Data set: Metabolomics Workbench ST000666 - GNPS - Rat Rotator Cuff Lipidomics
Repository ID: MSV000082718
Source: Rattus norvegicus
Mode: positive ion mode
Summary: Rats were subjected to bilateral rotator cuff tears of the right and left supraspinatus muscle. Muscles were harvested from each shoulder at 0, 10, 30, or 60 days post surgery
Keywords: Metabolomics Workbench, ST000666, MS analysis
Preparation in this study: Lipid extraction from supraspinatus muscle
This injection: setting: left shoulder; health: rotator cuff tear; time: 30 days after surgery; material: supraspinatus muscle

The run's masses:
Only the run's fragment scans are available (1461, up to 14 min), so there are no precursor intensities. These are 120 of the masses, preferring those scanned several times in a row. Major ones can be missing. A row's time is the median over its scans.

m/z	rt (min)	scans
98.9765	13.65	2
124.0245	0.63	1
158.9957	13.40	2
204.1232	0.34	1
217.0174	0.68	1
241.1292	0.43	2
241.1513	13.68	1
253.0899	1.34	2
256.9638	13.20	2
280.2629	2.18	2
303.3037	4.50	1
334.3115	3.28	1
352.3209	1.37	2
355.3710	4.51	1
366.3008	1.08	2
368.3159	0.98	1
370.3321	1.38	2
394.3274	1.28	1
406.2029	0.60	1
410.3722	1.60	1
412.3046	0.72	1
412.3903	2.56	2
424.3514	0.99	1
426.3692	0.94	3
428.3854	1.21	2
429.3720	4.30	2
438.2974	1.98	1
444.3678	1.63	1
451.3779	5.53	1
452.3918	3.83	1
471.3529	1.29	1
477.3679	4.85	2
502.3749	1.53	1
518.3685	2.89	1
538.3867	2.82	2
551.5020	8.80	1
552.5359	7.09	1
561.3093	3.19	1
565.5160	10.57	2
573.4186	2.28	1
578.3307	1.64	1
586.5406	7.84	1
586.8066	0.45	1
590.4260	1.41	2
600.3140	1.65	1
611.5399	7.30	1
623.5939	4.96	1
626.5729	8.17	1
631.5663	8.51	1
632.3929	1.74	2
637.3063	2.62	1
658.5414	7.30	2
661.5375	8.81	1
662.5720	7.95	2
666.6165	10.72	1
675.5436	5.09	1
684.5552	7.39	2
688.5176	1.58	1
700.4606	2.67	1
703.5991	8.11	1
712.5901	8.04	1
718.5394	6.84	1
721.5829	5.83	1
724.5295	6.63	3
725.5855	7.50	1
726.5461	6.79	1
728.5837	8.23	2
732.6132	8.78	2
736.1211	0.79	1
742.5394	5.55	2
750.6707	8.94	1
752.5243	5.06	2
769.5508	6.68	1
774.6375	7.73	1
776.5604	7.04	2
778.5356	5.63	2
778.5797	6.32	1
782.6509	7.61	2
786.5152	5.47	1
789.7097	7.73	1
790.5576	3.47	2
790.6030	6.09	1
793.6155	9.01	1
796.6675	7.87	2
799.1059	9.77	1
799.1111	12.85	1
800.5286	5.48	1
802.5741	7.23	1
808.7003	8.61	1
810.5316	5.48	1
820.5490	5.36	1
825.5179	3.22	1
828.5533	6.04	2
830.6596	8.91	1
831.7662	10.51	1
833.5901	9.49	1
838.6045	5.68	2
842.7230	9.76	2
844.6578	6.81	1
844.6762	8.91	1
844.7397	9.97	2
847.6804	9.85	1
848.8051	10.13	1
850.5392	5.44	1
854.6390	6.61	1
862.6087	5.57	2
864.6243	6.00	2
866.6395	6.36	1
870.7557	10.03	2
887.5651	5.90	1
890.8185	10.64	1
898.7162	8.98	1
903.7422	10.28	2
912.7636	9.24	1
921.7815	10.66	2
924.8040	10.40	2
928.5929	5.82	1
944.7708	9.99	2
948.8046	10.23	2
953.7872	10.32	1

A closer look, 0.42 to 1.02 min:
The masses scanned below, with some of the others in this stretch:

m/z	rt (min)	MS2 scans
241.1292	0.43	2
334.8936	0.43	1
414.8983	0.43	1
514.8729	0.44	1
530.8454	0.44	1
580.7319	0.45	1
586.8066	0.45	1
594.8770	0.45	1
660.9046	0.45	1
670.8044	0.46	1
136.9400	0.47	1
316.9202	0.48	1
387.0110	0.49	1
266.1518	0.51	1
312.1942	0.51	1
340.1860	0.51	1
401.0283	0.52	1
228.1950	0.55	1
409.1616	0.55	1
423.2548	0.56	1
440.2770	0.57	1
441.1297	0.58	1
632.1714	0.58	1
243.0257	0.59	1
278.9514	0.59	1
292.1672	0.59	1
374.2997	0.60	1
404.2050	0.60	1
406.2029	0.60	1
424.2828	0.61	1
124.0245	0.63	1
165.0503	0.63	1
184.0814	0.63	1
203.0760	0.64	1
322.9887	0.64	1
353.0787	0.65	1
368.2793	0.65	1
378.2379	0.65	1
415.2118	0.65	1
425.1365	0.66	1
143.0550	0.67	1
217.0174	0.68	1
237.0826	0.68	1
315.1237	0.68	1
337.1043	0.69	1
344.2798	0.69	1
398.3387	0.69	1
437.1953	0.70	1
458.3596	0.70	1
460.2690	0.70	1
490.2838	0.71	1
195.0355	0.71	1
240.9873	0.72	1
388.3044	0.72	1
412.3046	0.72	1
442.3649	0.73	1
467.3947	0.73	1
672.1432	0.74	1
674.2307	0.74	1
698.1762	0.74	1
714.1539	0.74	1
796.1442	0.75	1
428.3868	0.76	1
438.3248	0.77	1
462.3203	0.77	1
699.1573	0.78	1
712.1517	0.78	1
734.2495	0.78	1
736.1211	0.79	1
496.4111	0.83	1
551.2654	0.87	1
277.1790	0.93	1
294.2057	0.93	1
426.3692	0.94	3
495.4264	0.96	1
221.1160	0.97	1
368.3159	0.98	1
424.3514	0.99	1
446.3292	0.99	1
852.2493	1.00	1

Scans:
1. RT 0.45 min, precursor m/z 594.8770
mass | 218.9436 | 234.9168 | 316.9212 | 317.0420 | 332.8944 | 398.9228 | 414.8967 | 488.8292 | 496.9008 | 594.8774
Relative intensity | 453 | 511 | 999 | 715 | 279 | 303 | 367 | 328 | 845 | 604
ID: Reads as inorganic or metal-containing ion. Estimated probability 0.80.

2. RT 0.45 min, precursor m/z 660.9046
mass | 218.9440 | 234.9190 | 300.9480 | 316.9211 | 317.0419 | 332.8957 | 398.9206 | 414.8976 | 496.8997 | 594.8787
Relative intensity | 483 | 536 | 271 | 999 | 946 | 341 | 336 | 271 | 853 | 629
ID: Reads as inorganic or metal-containing ion. Estimated probability 0.65.

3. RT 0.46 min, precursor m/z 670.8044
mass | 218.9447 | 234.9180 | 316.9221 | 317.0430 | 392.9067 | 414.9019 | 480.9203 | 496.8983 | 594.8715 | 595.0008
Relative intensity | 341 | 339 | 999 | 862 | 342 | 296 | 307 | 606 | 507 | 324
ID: Reads as inorganic or metal-containing ion. Estimated probability 0.65.

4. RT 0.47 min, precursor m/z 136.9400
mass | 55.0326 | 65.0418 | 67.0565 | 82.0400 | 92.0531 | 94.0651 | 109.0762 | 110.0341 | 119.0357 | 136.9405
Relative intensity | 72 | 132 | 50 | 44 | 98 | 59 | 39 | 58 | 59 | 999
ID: No annotation.

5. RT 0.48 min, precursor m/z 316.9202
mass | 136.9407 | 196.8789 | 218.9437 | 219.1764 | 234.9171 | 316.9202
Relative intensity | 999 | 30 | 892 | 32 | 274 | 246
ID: Reads as salt cluster ion (C4H9O8PNaK2+). Estimated probability 0.97.

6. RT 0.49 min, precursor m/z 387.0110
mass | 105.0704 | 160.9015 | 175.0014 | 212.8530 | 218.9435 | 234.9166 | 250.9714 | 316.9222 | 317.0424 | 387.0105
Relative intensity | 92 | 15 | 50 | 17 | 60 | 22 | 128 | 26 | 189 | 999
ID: By mass alone: 105.0704 C8H9+. Formula candidates: C10H13KN4O8P+, score 0.11.

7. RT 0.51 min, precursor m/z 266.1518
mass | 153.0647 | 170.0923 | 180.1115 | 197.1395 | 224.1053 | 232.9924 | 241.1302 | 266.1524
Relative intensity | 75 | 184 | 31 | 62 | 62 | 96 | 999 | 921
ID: Ion formula C13H25KNO2+; adduct and structure open. This ion alone may not settle the call. Some main peaks are unassigned, so the spectrum may be mixed.

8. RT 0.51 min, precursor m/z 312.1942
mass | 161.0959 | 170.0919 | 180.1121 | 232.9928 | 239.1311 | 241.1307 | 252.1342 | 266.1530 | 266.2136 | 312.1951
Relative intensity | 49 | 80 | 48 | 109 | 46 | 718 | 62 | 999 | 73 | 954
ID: Ion formula probably C18H27NNaO2+. Estimated probability 0.66.
Peak formulas, by exact mass:
- 161.0959 C11H13O+
- 266.1530 C16H21NNaO+ (C2H6O lost)
- 312.1951 precursor

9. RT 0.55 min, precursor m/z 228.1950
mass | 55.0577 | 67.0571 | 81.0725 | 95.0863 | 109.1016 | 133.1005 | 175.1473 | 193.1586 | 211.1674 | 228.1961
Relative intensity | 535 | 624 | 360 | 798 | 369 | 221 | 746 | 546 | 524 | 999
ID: Ion formula C13H26NO2+; adduct and structure open. Estimated probability 1.00. Class: Fatty Acyls.
Peak formulas, by exact mass:
- 95.0863 C7H11+
- 109.1016 C8H13+
- 133.1005 C10H13+
- 175.1473 C13H19+ (2 H2O + NH3 lost)
- 193.1586 C13H21O+ (H2O + NH3 lost)
- 228.1961 precursor

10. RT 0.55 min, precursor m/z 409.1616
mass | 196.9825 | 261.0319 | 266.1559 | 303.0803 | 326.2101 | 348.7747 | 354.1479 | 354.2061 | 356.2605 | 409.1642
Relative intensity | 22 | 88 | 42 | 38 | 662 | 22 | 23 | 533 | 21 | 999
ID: Ion formula probably C22H26NaO6+. This ion alone may not settle the call. Some main peaks are unassigned, so the spectrum may be mixed.

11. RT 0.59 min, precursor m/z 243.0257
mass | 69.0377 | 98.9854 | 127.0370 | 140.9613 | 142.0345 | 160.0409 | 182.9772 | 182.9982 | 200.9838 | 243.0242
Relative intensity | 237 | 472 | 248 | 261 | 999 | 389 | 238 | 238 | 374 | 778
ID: Unassigned.

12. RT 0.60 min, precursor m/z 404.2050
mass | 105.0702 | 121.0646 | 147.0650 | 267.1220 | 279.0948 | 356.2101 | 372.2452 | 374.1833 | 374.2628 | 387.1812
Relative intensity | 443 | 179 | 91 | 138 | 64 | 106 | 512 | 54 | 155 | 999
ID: Ion formula probably C22H30NO6+. This scan alone may not settle the call. Estimated probability 0.73.
Peak formulas, by exact mass:
- 105.0702 C8H9+
- 121.0646 C8H9O+
- 147.0650 C6H11O4+
- 267.1220 C14H19O5+
- 387.1812 C22H27O6+ (NH3 lost)
Ranked candidates for C22H26O6 [M+NH4]+:
- Cc1ccc(C2OC3COC(c4ccc(C)cc4)OC3C(C(O)CO)O2)cc1: 0.30
- Cc1cccc(C2OC3COC(c4cccc(C)c4)OC3C(C(O)CO)O2)c1: 0.04
- Cc1ccccc1C1OC2COC(c3ccccc3C)OC2C(C(O)CO)O1: 0.03
- Cc1ccc(C2OCC(C3OC(c4ccc(C)cc4)OC3C(O)CO)O2)cc1: 0.03
- not listed: 0.60

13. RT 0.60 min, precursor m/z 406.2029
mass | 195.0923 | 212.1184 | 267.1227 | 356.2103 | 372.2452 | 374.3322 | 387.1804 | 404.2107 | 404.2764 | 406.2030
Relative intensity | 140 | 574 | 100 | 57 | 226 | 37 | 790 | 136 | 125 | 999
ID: Ion formula probably C26H24N5+. This scan alone may not settle the call.

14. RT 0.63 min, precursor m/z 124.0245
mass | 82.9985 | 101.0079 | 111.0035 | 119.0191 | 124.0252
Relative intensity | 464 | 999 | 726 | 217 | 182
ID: Reads as magnesium adduct ion (MgC4H6NO2+). Estimated probability 0.80.

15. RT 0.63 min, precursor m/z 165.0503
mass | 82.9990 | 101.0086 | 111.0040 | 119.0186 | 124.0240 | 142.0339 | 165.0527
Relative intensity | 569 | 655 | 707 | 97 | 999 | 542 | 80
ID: Reads as magnesium adduct ion (MgC6H9N2O2+). Estimated probability 0.87.

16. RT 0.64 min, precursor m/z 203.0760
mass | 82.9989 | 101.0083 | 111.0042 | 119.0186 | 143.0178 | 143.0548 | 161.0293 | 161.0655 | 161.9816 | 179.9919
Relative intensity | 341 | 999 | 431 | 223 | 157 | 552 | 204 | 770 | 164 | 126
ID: Precursor loses C2H2O to 161.0655, C3H6 to 161.0293, C2H4O2 to 143.0548.

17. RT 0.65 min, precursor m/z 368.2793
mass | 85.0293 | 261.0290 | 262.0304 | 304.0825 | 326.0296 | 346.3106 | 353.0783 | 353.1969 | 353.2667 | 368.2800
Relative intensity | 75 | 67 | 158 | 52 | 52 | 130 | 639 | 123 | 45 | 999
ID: Ion formula probably C21H38NO4+. This scan alone may not settle the call. Some main peaks are unassigned, so the spectrum may be mixed.

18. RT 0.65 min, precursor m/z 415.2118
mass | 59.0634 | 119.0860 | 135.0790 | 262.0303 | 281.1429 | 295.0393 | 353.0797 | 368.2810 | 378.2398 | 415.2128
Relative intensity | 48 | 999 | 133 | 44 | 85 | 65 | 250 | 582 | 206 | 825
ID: Ion formula probably C24H31O6+.

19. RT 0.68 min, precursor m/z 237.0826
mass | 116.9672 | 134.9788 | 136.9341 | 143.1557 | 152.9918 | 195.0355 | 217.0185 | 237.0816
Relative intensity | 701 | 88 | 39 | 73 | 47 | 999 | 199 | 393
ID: Reads as inorganic or metal-containing ion. Estimated probability 0.93.

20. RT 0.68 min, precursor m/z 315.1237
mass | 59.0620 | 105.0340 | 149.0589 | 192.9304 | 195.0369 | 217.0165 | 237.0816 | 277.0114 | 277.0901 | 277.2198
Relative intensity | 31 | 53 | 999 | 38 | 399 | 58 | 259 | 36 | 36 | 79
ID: Tentatively Diethylene glycol dibenzoate, O=C(OCCOCCOC(=O)c1ccccc1)c1ccccc1 (C18H18O5, [M+H]+). This scan alone may not settle the call. Estimated probability 0.67.
Peak formulas, by exact mass:
- 105.0340 C7H5O+
- 149.0589 C9H9O2+
Ranked candidates for C18H18O5 [M+H]+:
- Diethylene glycol dibenzoate, O=C(OCCOCCOC(=O)c1ccccc1)c1ccccc1: 0.67
- not listed: 0.33

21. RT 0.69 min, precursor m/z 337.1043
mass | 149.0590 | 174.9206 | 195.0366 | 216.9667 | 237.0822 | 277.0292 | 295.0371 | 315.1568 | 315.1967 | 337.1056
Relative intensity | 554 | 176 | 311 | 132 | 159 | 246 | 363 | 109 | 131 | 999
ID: Comes out with scan 20, and the two masses fit one molecule, C18H18O5, as [M+H]+ there and [M+Na]+ here. So this ion is probably C18H18NaO5+.

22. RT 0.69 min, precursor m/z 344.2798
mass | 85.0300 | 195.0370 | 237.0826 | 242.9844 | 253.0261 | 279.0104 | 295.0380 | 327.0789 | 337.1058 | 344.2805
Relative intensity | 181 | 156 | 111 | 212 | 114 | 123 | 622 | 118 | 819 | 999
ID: Ion formula probably C19H38NO4+. Some main peaks are unassigned, so the spectrum may be mixed.

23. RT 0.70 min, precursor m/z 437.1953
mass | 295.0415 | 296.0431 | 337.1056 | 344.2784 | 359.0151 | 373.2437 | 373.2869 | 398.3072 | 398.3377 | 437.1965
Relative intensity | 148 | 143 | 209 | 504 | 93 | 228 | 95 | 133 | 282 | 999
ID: Ion formula probably C24H30NaO6+. This ion alone may not settle the call.

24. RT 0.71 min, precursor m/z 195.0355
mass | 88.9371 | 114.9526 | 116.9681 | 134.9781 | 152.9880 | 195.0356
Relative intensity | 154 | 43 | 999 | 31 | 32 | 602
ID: Reads as inorganic or metal-containing ion. Estimated probability 0.80.

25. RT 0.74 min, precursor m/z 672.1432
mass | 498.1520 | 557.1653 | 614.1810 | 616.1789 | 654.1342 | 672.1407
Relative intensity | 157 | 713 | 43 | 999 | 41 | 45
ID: The ion is best explained as C27H26F3KN7O8+.
Peak formulas, by exact mass:
- 614.1810 C27H26F2N7O8+ (FK lost)
- 616.1789 C27H25F3N7O7+ (HKO lost)
- 654.1342 C27H24F3KN7O7+ (H2O lost)
- 672.1407 precursor

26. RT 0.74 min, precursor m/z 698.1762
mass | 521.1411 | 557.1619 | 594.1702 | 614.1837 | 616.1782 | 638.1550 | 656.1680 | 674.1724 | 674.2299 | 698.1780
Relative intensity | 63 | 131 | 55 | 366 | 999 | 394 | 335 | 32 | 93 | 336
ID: Precursor loses C2H2O to 656.1680, C2H4O2 to 638.1550.

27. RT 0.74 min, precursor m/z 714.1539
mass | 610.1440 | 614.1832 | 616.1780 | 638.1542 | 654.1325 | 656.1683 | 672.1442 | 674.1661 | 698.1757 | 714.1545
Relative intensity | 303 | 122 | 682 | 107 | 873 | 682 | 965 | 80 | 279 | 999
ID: Precursor loses C2H2O to 672.1442, C2H4O2 to 654.1325, H3PO4 to 616.1780.

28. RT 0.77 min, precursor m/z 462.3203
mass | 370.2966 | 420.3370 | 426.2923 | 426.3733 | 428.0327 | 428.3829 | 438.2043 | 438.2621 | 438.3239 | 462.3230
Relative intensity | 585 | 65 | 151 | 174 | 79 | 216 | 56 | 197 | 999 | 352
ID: Formula candidates: C27H44NO5+, score 0.08.

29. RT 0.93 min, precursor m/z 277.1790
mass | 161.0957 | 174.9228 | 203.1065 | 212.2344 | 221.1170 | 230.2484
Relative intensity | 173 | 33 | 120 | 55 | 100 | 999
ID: Ion formula C17H25O3+; adduct and structure open. This scan alone may not settle the call. Some main peaks are unassigned, so the spectrum may be mixed.

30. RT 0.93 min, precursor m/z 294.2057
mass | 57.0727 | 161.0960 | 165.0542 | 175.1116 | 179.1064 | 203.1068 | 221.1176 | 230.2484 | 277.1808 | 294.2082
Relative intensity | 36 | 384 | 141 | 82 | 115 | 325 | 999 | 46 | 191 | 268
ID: Ion formula C17H28NO3+; adduct and structure open. Estimated probability 1.00. Class: Benzene and substituted derivatives.
Peak formulas, by exact mass:
- 161.0960 C11H13O+
- 165.0542 C9H9O3+
- 175.1116 C12H15O+
- 179.1064 C11H15O2+
- 221.1176 C13H17O3+ (C4H11N lost)
- 277.1808 C17H25O3+ (NH3 lost)
- 294.2082 precursor

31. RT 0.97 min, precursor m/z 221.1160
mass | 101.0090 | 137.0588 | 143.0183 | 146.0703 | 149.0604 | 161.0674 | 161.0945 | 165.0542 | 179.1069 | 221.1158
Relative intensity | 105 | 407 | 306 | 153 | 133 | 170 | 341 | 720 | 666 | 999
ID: Precursor loses C4H8 to 165.0542, C2H4O2 to 161.0945.

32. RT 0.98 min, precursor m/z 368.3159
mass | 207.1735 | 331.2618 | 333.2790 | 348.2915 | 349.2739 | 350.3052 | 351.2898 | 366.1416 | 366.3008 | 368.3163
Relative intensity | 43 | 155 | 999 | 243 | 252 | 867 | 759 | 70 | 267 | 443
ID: Ion formula C22H42NO3+; adduct and structure open. Estimated probability 1.00.
Peak formulas, by exact mass:
- 207.1735 C14H23O+
- 333.2790 C22H37O2+ (H2O + NH3 lost)
- 350.3052 C22H40NO2+ (H2O lost)
- 351.2898 C22H39O3+ (NH3 lost)
- 368.3163 precursor
Ranked candidates for C22H38O3 [M+NH4]+:
- 3,4-Dimethyl-5-pentyl-2-furanundecanoic acid, CCCCCc1oc(CCCCCCCCCCC(=O)O)c(C)c1C: 0.06
- 13-(3,4-dimethyl-5-propylfuran-2-yl)-tridecanoic acid, CCCc1oc(CCCCCCCCCCCCC(=O)O)c(C)c1C: 0.04
- not listed: 0.90

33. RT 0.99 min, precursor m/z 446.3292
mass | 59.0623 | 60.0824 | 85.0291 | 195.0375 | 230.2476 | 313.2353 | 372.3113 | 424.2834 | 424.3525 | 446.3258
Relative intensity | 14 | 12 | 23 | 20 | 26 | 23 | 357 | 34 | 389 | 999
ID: Ion formula probably C27H44NO4+. This scan alone may not settle the call.

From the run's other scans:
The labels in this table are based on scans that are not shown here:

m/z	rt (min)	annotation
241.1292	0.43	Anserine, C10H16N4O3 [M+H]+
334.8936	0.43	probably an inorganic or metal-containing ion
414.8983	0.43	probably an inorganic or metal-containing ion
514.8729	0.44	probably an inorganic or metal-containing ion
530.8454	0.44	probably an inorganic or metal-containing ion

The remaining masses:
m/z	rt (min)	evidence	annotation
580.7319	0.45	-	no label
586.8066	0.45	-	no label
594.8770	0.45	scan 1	probably an inorganic or metal-containing ion
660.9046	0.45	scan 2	probably an inorganic or metal-containing ion
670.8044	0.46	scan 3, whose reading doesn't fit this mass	no label
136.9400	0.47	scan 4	no label
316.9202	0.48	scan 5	probably a salt cluster ion
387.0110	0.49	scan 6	no label
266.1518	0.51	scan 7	probably C13H25KNO2+ (the spectrum may be mixed)
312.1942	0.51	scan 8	tentatively C18H27NNaO2+
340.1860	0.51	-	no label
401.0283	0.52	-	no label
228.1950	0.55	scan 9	C13H26NO2+
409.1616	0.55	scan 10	tentatively C22H26NaO6+ (the spectrum may be mixed)
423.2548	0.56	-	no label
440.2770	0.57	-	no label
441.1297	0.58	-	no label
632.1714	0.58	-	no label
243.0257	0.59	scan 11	no label
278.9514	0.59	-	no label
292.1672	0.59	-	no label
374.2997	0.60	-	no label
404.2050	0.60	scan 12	tentatively C22H30NO6+
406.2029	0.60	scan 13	tentatively C26H24N5+
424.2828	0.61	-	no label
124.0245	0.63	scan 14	probably a magnesium adduct ion
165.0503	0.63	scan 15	probably a magnesium adduct ion
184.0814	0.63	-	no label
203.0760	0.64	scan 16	no label
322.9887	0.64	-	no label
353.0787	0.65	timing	probably [M+K]+ of the molecule that gives 315.1237 (tentatively Diethylene glycol dibenzoate), usually a lab contaminant
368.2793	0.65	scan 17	tentatively C21H38NO4+ (the spectrum may be mixed)
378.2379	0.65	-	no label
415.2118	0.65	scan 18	tentatively C24H31O6+
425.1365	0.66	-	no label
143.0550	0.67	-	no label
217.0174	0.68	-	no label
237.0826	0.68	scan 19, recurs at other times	probably an inorganic or metal-containing ion (perhaps background, or a peak's tail)
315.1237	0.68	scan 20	tentatively Diethylene glycol dibenzoate, C18H18O5 [M+H]+, usually a lab contaminant
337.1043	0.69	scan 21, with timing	probably [M+Na]+ of the molecule that gives 315.1237 (tentatively Diethylene glycol dibenzoate), usually a lab contaminant
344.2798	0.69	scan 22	tentatively C19H38NO4+ (the spectrum may be mixed)
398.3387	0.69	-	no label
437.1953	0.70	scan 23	tentatively C24H30NaO6+
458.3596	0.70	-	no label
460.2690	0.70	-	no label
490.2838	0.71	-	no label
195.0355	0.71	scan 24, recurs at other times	probably an inorganic or metal-containing ion (perhaps background, or a peak's tail)
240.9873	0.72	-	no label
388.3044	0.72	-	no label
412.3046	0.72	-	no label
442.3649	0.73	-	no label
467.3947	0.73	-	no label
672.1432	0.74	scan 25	C27H26F3KN7O8+
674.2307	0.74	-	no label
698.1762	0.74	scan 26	no label
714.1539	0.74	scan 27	no label
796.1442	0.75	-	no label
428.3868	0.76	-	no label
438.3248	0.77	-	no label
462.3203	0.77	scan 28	no label
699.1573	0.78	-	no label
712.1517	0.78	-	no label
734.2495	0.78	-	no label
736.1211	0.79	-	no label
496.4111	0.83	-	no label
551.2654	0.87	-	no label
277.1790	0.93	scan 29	probably C17H25O3+ (the spectrum may be mixed)
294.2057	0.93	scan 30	C17H28NO3+
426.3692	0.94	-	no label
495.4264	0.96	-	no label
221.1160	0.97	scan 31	no label
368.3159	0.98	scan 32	C22H42NO3+
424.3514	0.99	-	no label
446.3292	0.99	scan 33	tentatively C27H44NO4+
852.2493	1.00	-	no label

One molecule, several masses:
- At 0.68 min, 3 masses probably come from one molecule, tentatively Diethylene glycol dibenzoate (C18H18O5), usually a lab contaminant: 315.1237 [M+H]+, 337.1043 [M+Na]+ and 353.0787 [M+K]+.